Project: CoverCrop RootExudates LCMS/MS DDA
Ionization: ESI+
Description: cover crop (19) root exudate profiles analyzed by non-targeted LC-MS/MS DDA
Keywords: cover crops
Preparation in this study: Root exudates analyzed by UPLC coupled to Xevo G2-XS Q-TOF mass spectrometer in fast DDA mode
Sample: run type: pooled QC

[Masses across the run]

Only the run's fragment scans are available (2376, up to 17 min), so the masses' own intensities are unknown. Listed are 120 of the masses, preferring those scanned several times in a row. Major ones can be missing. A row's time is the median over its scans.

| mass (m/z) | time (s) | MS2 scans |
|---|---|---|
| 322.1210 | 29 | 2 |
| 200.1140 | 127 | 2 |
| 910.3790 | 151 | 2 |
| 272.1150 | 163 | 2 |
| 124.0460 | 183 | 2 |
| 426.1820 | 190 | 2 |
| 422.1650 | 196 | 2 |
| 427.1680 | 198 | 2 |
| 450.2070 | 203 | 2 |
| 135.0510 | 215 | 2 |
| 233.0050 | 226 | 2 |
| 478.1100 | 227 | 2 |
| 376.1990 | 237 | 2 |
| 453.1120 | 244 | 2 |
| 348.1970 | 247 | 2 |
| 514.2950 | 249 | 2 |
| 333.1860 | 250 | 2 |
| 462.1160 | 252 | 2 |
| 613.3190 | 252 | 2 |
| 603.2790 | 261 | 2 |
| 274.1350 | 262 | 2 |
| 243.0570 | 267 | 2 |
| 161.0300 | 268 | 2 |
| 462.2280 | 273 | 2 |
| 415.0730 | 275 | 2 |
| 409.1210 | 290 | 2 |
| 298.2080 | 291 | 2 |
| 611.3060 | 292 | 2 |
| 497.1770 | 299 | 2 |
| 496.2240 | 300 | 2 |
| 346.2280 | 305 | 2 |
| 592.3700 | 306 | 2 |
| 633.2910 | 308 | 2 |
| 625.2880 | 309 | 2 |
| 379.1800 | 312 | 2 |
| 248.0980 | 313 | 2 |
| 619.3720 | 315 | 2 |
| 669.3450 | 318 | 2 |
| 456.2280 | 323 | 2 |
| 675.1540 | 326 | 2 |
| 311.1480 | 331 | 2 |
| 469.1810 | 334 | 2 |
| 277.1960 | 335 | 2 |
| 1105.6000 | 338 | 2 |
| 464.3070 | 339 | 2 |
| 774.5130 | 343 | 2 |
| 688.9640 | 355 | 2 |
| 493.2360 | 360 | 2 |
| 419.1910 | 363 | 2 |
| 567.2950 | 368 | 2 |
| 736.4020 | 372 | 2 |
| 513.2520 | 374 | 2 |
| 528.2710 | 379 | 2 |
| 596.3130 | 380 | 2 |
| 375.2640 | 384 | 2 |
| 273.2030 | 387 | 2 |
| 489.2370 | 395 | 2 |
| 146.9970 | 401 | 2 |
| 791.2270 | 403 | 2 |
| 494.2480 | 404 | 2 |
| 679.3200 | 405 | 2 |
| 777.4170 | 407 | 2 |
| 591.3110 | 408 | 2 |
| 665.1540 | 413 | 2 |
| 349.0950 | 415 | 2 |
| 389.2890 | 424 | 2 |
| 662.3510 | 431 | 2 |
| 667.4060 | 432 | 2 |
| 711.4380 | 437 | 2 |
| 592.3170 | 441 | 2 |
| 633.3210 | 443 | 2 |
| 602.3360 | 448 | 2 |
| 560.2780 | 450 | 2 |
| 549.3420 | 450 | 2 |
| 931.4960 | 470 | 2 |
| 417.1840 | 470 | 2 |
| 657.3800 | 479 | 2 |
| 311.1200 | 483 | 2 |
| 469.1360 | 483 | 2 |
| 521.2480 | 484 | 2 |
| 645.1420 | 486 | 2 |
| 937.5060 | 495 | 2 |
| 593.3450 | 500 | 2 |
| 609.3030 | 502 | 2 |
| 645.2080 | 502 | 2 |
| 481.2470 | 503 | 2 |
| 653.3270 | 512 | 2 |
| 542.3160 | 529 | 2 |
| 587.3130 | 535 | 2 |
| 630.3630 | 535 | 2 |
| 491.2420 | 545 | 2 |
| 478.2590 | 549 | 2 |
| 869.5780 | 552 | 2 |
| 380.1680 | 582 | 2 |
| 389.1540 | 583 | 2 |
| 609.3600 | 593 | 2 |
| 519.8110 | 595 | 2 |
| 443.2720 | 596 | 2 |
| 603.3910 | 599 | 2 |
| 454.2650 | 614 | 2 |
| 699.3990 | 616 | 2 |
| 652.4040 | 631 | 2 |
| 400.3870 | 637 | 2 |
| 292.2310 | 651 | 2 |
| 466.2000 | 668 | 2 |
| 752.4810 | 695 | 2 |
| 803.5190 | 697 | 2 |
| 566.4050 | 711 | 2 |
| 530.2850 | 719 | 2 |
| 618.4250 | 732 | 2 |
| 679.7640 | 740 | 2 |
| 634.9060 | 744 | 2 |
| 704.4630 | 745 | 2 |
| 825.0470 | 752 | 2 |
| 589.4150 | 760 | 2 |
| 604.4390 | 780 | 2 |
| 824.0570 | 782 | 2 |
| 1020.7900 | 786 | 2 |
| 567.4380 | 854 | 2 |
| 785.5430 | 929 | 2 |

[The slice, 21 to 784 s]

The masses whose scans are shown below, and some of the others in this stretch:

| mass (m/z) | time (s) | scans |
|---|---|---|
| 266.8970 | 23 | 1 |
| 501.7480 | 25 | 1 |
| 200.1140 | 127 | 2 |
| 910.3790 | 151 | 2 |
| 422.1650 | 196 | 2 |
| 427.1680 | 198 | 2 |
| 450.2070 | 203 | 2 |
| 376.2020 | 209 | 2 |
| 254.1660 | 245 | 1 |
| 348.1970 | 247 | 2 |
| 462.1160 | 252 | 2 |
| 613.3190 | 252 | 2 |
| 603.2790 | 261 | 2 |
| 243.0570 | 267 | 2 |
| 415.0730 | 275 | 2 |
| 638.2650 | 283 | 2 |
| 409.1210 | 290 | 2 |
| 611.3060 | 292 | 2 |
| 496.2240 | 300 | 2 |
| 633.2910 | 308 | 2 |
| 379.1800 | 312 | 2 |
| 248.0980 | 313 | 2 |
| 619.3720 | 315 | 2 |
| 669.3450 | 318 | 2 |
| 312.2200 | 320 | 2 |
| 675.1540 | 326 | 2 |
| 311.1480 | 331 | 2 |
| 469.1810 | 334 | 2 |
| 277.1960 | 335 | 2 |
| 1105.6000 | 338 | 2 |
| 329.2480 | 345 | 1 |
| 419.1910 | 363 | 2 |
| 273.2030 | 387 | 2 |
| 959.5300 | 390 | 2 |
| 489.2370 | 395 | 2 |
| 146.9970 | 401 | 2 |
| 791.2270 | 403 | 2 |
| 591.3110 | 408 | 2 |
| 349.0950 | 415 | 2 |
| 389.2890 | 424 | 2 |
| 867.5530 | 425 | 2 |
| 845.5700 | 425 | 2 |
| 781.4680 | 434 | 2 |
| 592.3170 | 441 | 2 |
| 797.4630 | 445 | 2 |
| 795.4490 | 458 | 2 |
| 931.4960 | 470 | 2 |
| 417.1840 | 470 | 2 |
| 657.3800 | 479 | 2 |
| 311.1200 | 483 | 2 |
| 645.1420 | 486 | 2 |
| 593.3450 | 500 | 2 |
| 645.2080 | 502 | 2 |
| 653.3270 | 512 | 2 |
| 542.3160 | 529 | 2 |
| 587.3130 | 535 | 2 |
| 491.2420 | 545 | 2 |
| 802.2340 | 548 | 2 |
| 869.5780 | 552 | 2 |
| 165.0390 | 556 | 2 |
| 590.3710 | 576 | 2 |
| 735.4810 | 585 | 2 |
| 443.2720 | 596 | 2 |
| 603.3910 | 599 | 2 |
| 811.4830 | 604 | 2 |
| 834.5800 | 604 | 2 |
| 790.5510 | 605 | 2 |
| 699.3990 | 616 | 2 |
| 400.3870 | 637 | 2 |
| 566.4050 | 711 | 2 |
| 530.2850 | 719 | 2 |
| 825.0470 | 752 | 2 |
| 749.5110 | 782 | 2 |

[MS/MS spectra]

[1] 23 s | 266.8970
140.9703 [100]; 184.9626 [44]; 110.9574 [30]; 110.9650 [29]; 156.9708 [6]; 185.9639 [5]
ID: Likely inorganic or metal-containing ion.

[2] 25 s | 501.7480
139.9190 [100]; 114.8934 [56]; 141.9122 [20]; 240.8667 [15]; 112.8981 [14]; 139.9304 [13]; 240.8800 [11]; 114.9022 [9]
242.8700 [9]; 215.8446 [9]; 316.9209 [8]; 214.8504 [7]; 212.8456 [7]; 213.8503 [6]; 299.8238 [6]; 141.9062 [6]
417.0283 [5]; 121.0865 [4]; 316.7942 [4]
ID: Likely inorganic or metal-containing ion.

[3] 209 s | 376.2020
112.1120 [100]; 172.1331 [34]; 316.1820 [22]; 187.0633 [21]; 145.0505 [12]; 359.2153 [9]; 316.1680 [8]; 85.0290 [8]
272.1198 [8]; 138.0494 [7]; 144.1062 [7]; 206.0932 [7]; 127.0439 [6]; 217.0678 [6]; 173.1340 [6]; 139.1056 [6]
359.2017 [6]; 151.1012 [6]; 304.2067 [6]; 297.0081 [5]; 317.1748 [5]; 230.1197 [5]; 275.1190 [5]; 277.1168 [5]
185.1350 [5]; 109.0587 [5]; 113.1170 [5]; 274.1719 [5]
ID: Tentative composition C23H26N3O2+.
Annotated peaks: 85.0290 C4H5O2+; 112.1120 C7H14N+; 172.1331 C9H18NO2+; 206.0932 C10H12N3O2+; 230.1197 C14H16NO2+; 272.1198 C18H14N3+; 275.1190 C18H15N2O+; 304.2067 C22H26N+ (loss of CN2O2); 316.1680 C22H22NO+ (loss of CH4N2O); 316.1820 C21H22N3+ (loss of C2H4O2)

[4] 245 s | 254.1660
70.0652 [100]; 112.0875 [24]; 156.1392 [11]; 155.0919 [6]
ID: Tentative composition C16H20N3+.
Annotated peaks: 70.0652 C4H8N+; 112.0875 C5H10N3+

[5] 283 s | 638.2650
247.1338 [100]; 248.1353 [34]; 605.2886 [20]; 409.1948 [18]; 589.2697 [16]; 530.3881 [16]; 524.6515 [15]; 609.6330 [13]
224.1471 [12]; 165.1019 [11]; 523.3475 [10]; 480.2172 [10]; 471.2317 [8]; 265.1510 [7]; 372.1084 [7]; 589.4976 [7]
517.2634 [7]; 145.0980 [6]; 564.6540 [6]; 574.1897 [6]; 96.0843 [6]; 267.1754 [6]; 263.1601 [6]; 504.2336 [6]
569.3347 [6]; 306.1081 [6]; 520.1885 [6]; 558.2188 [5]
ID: Tentative composition C27H44NO16+.
Annotated peaks: 224.1471 C9H22NO5+; 247.1338 C15H19O3+; 267.1754 C19H23O+; 504.2336 C19H38NO14+; 517.2634 C25H41O11+; 520.1885 C18H34NO16+; 558.2188 C25H36NO13+

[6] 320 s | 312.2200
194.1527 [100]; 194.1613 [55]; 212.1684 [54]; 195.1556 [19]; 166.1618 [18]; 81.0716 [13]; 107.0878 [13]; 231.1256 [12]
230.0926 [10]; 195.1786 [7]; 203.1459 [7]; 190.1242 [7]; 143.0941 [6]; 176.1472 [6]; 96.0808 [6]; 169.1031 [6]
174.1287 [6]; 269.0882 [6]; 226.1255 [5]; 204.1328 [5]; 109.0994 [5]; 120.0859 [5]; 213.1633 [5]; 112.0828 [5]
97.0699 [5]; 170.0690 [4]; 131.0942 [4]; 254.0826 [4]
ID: Tentative composition C17H30NO4+. Much of the strong signal is not assigned to this ion.

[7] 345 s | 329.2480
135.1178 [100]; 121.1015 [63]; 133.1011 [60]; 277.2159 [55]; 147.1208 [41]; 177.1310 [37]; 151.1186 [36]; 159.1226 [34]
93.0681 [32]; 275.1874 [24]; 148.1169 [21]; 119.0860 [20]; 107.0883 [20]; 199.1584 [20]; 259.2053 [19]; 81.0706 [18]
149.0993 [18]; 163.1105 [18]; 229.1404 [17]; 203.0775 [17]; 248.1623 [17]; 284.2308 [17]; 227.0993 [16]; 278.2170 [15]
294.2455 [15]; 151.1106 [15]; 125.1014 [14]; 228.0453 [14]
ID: Tentative composition C22H33O2+. Much of the strong signal is not assigned to this ion.

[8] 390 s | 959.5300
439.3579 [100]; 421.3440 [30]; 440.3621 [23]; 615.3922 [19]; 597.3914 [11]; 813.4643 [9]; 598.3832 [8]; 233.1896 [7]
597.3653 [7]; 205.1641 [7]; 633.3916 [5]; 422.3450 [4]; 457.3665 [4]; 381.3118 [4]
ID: Tentative composition C48H79O19+. The call may need more than this one scan.
Annotated peaks: 233.1896 C16H25O+; 381.3118 C27H41O+; 421.3440 C30H45O+; 439.3579 C30H47O2+; 457.3665 C30H49O3+; 597.3653 C32H53O10+; 813.4643 C42H69O15+

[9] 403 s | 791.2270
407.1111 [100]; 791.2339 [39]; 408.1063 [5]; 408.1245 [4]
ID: Tentative composition C42H40NaO14+.

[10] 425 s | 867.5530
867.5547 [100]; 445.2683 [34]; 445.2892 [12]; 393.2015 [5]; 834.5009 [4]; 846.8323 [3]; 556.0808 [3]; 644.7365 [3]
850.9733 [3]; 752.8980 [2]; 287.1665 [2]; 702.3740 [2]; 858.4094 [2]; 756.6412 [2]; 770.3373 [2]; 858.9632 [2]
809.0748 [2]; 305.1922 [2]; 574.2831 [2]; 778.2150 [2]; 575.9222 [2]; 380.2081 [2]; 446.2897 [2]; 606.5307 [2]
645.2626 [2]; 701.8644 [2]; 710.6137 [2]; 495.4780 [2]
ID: Tentative composition C40H84N4NaO10S2+. Another ion of the same compound would help confirm this.
Annotated peaks: 495.4780 C32H63O3+; 574.2831 C23H48N3O9S2+; 867.5547 precursor

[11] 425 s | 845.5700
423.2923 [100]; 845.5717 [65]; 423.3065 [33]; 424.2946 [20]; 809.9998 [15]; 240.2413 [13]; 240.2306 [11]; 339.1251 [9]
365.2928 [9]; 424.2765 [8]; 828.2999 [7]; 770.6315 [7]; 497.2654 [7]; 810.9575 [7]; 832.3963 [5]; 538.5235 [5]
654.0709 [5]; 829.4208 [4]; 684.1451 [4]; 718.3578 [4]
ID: Tentative composition C40H85N4O10S2+. A better scan would help confirm this.
Annotated peaks: 240.2413 C14H30N3+; 497.2654 C20H41N4O8S+; 538.5235 C34H68NO3+; 845.5717 precursor

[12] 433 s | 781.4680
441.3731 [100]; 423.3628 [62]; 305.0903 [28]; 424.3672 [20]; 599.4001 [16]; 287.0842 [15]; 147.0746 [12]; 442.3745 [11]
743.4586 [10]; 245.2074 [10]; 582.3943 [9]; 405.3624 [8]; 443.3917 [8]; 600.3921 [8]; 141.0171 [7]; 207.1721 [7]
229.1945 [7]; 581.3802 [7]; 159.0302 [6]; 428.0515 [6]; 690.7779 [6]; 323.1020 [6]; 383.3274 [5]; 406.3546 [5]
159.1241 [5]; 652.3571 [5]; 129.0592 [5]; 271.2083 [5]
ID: Tentative composition C42H69O13+. A better scan would help confirm this.
Annotated peaks: 141.0171 C6H5O4+; 159.0302 C6H7O5+; 229.1945 C17H25+; 271.2083 C19H27O+; 383.3274 C27H43O+; 423.3628 C30H47O+; 441.3731 C30H49O2+; 443.3917 C30H51O2+; 743.4586 C39H67O13+ (loss of C3H2)

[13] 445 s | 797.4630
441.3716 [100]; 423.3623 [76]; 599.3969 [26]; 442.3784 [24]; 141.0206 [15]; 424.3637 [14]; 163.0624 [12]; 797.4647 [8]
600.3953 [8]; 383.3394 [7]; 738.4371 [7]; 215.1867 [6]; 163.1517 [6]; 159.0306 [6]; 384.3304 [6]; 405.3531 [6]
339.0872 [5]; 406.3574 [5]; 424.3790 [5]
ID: Tentatively Soyasaponin III, CC1(C)CC(O)C2(C)CCC3(C)C(=CCC4C5(C)CCC(OC6OC(C(=O)O)C(O)C(O)C6OC6OC(CO)C(O)C(O)C6O)C(C)(CO)C5CCC43C)C2C1 or a related isomer (C42H68O14, [M+H]+).
Annotated peaks: 339.0872 C19H15O6+; 405.3531 C30H45+; 423.3623 C30H47O+; 441.3716 C30H49O2+; 797.4647 precursor
Chance of each structure for C42H68O14 [M+H]+: Soyasaponin III, CC1(C)CC(O)C2(C)CCC3(C)C(=CCC4C5(C)CCC(OC6OC(C(=O)O)C(O)C(O)C6OC6OC(CO)C(O)C(O)C6O)C(C)(CO)C5CCC43C)C2C1 (0.38); CC1(C)CC2C3=CCC4C5(C)CCC(OC6OC(C(=O)O)C(O)C(O)C6OC6OC(CO)C(O)C(O)C6O)C(C)(CO)C5CCC4(C)C3(C)CCC2(C)CC1O (0.13); none of these (0.49)

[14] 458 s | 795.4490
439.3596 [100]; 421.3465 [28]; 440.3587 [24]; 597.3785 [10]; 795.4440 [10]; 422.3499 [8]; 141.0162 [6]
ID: [M+H]+ of C42H66O14; probably CC1(C)CC(=O)C2(C)CCC3(C)C(=CCC4C5(C)CCC(OC6OC(C(=O)O)C(O)C(O)C6OC6OC(CO)C(O)C(O)C6O)C(C)(CO)C5CCC43C)C2C1 or a near isomer.
Annotated peaks: 421.3465 C30H45O+; 439.3596 C30H47O2+; 795.4440 precursor

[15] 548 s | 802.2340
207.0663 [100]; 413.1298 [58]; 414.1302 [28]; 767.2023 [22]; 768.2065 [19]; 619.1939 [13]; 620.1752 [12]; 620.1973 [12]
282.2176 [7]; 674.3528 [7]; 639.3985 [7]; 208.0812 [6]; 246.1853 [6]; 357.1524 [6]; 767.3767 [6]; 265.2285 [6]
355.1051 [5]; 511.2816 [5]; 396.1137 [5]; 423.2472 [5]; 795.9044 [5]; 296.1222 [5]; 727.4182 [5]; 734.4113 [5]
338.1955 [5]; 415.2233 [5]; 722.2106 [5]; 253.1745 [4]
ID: Tentative composition C41H40NO16+. A better scan would help confirm this.
Annotated peaks: 207.0663 C11H11O4+; 208.0812 C7H14NO6+; 246.1853 C16H24NO+; 338.1955 C18H28NO5+; 357.1524 C17H25O8+; 396.1137 C14H22NO12+; 415.2233 C28H31O3+; 619.1939 C37H31O9+; 722.2106 C36H36NO15+ (loss of C5H4O); 767.2023 C41H35O15+ (loss of H2O + NH3)

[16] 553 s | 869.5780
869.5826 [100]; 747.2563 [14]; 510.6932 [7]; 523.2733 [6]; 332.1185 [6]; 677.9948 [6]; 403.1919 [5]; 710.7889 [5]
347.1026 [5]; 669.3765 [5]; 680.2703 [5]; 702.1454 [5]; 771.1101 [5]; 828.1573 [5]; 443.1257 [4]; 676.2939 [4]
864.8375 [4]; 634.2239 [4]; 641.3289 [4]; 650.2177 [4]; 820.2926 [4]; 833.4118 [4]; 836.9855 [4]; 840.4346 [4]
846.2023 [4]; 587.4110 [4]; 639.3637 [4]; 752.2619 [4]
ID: Tentative composition C46H81N2O13+.

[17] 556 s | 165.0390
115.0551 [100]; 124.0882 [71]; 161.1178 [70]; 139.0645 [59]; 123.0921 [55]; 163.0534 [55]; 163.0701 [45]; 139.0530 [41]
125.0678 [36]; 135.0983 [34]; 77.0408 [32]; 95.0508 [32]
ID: Tentative composition C4H6N4NaO2+. Another ion of the same compound would help confirm this.

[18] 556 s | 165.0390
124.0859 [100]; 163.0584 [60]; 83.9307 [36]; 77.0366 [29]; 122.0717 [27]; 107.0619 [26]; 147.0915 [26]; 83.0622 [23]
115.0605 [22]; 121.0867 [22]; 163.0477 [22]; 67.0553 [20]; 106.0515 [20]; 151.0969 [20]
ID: Tentative composition C4H6N4NaO2+. Another ion of the same compound would help confirm this.

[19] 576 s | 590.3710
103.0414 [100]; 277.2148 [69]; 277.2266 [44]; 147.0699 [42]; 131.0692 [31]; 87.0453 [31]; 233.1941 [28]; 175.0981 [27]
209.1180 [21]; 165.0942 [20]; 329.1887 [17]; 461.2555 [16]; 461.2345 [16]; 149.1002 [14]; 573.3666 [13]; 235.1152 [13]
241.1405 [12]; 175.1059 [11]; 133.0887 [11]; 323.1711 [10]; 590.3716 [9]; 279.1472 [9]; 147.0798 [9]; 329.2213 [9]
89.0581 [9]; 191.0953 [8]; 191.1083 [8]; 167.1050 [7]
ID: Tentative composition C33H52NO8+.
Annotated peaks: 87.0453 C4H7O2+; 131.0692 C6H11O3+; 147.0798 C10H11O+; 175.0981 C8H15O4+; 191.1083 C12H15O2+; 209.1180 C12H17O3+; 277.2148 C18H29O2+; 323.1711 C14H27O8+; 461.2555 C26H37O7+; 590.3716 precursor

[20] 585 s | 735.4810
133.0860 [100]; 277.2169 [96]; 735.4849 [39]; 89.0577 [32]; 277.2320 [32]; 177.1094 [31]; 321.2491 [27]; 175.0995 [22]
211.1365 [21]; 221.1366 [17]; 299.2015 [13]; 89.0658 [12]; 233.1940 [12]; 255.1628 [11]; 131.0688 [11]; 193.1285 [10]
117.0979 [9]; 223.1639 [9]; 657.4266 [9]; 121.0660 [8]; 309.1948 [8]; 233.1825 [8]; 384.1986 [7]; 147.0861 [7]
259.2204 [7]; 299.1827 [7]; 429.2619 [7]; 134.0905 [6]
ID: C38H71O13+; most likely C38H70O13 as [M+H]+. No structure assigned. A better scan would help confirm this.
Annotated peaks: 121.0660 C8H9O+; 131.0688 C6H11O3+; 133.0860 C6H13O3+; 221.1366 C10H21O5+; 277.2169 C18H29O2+; 299.1827 C16H27O5+; 299.2015 C20H27O2+; 657.4266 C35H61O11+; 735.4849 precursor

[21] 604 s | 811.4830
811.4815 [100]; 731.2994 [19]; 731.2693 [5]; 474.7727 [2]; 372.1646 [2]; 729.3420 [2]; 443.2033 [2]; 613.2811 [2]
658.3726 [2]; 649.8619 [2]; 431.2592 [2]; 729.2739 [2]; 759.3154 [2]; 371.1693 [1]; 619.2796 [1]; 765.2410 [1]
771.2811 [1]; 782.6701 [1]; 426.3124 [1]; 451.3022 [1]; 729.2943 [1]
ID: Tentative composition C38H76KO15+. Another ion of the same compound would help confirm this.

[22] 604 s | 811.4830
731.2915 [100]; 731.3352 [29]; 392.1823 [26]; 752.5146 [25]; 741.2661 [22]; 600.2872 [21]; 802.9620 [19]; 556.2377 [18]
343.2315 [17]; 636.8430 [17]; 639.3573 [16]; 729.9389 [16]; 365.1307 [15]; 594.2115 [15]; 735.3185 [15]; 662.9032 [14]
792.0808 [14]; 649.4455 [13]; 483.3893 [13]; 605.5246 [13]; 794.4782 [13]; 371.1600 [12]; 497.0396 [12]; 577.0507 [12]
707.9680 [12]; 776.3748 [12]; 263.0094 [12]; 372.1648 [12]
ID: Tentative composition C38H76KO15+. Another ion of the same compound would help confirm this.

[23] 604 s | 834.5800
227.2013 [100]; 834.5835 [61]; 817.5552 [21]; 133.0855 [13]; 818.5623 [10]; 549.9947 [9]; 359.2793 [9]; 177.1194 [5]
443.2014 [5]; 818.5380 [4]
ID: Tentatively CCCCCCCCCCCC(=O)OCCOCCOCCOCCOCCOCCOCCOCCOCCOCCOCCOCCOCCOCCO or a related isomer (C40H80O16, [M+NH4]+). Class: Fatty Acyls. A better scan would help confirm this.
Annotated peaks: 133.0855 C6H13O3+; 227.2013 C14H27O2+; 359.2793 C20H39O5+; 817.5552 C40H81O16+ (loss of NH3); 834.5835 precursor

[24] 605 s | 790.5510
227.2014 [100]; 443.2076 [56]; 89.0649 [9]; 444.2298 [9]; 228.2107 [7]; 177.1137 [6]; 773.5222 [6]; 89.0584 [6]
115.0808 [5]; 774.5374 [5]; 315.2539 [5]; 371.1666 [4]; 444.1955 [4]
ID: Tentatively CCCCCCCCCCCC(=O)OCCOCCOCCOCCOCCOCCOCCOCCOCCOCCOCCOCCOCCO or a related isomer (C38H76O15, [M+NH4]+). A better scan would help confirm this.
Annotated peaks: 89.0584 C4H9O2+; 177.1137 C8H17O4+; 227.2014 C14H27O2+; 315.2539 C18H35O4+; 773.5222 C38H77O15+ (loss of NH3)

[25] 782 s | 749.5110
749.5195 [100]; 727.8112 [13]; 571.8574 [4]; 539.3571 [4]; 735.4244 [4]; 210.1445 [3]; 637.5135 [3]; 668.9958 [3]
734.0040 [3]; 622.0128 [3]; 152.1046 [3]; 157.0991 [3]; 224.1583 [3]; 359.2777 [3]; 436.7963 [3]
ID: Tentative composition C41H74NaO10+. Another ion of the same compound would help confirm this.

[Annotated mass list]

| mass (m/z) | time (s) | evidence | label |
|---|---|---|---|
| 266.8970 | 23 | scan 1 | probably an inorganic or metal-containing ion |
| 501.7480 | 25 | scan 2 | probably an inorganic or metal-containing ion |
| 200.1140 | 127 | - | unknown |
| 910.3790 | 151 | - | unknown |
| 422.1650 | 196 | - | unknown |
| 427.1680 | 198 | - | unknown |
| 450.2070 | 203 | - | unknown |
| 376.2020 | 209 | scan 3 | tentatively C23H26N3O2+ |
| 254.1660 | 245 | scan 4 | tentatively C16H20N3+ |
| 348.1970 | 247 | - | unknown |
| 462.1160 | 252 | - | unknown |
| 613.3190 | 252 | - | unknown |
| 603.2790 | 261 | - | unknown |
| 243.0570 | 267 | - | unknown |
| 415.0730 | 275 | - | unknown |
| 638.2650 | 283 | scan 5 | tentatively C27H44NO16+ |
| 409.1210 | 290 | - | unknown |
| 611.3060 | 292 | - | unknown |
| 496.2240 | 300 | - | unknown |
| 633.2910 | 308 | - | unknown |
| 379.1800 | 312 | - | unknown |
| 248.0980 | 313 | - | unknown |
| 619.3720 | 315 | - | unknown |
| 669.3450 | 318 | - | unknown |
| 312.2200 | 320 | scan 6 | tentatively C17H30NO4+ (the spectrum may be mixed) |
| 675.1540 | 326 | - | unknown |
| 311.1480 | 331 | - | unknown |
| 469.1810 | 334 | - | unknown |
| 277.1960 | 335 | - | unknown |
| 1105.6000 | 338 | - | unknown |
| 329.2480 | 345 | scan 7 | tentatively C22H33O2+ (the spectrum may be mixed) |
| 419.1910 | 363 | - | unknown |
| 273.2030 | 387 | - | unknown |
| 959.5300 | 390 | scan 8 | tentatively C48H79O19+ |
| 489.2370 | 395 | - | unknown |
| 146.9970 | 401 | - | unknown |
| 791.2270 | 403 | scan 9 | tentatively C42H40NaO14+ |
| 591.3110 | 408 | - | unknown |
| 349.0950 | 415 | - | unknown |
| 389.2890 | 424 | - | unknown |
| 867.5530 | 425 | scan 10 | tentatively C40H84N4NaO10S2+ |
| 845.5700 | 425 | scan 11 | tentatively C40H85N4O10S2+ |
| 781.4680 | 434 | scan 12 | tentatively C42H69O13+ |
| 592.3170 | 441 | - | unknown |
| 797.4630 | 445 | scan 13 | tentatively Soyasaponin III or an isomer, C42H68O14 [M+H]+ |
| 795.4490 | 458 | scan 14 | likely CC1(C)CC(=O)C2(C)CCC3(C)C(=CCC4C5(C)CCC(OC6OC(C(=O)O)C(O)C(O)C6OC6OC(CO)C(O)C(O)C6O)C(C)(CO)C5CCC43C)C2C1 or an isomer, C42H66O14 [M+H]+ |
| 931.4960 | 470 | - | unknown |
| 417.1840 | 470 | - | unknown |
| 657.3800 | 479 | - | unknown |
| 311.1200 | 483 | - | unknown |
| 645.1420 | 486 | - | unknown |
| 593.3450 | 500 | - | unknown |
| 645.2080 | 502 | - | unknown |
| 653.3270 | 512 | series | likely an ethoxylated polymer, in a series with steps of C2H4O |
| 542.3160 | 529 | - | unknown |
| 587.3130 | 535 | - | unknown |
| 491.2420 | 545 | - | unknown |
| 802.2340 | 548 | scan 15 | tentatively C41H40NO16+ |
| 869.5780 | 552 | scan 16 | tentatively C46H81N2O13+ |
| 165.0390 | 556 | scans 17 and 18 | tentatively C4H6N4NaO2+ |
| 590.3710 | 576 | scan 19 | tentatively C33H52NO8+, in a PEG-type series, so probably a contaminant |
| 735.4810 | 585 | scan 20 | probably C38H70O13 [M+H]+, in a PEG-type series, so probably a contaminant |
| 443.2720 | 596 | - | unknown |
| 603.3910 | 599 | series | likely an ethoxylated polymer, in a series with steps of C2H4O |
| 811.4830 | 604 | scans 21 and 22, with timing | probably [M+K]+ of the molecule that gives 790.5510 (C38H76O15), usually a lab contaminant |
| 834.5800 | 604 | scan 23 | tentatively CCCCCCCCCCCC(=O)OCCOCCOCCOCCOCCOCCOCCOCCOCCOCCOCCOCCOCCOCCO or an isomer, C40H80O16 [M+NH4]+, usually a lab contaminant |
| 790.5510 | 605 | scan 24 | tentatively CCCCCCCCCCCC(=O)OCCOCCOCCOCCOCCOCCOCCOCCOCCOCCOCCOCCOCCO or an isomer, C38H76O15 [M+NH4]+, usually a lab contaminant |
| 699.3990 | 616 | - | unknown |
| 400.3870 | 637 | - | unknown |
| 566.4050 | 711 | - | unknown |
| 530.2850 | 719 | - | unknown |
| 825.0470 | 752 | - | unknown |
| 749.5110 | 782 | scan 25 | tentatively C41H74NaO10+ |

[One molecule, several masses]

- At 605 s, 2 masses probably come from one molecule, tentatively CCCCCCCCCCCC(=O)OCCOCCOCCOCCOCCOCCOCCOCCOCCOCCOCCOCCOCCO or an isomer (C38H76O15), usually a lab contaminant: 790.5510 [M+NH4]+ and 811.4830 [M+K]+.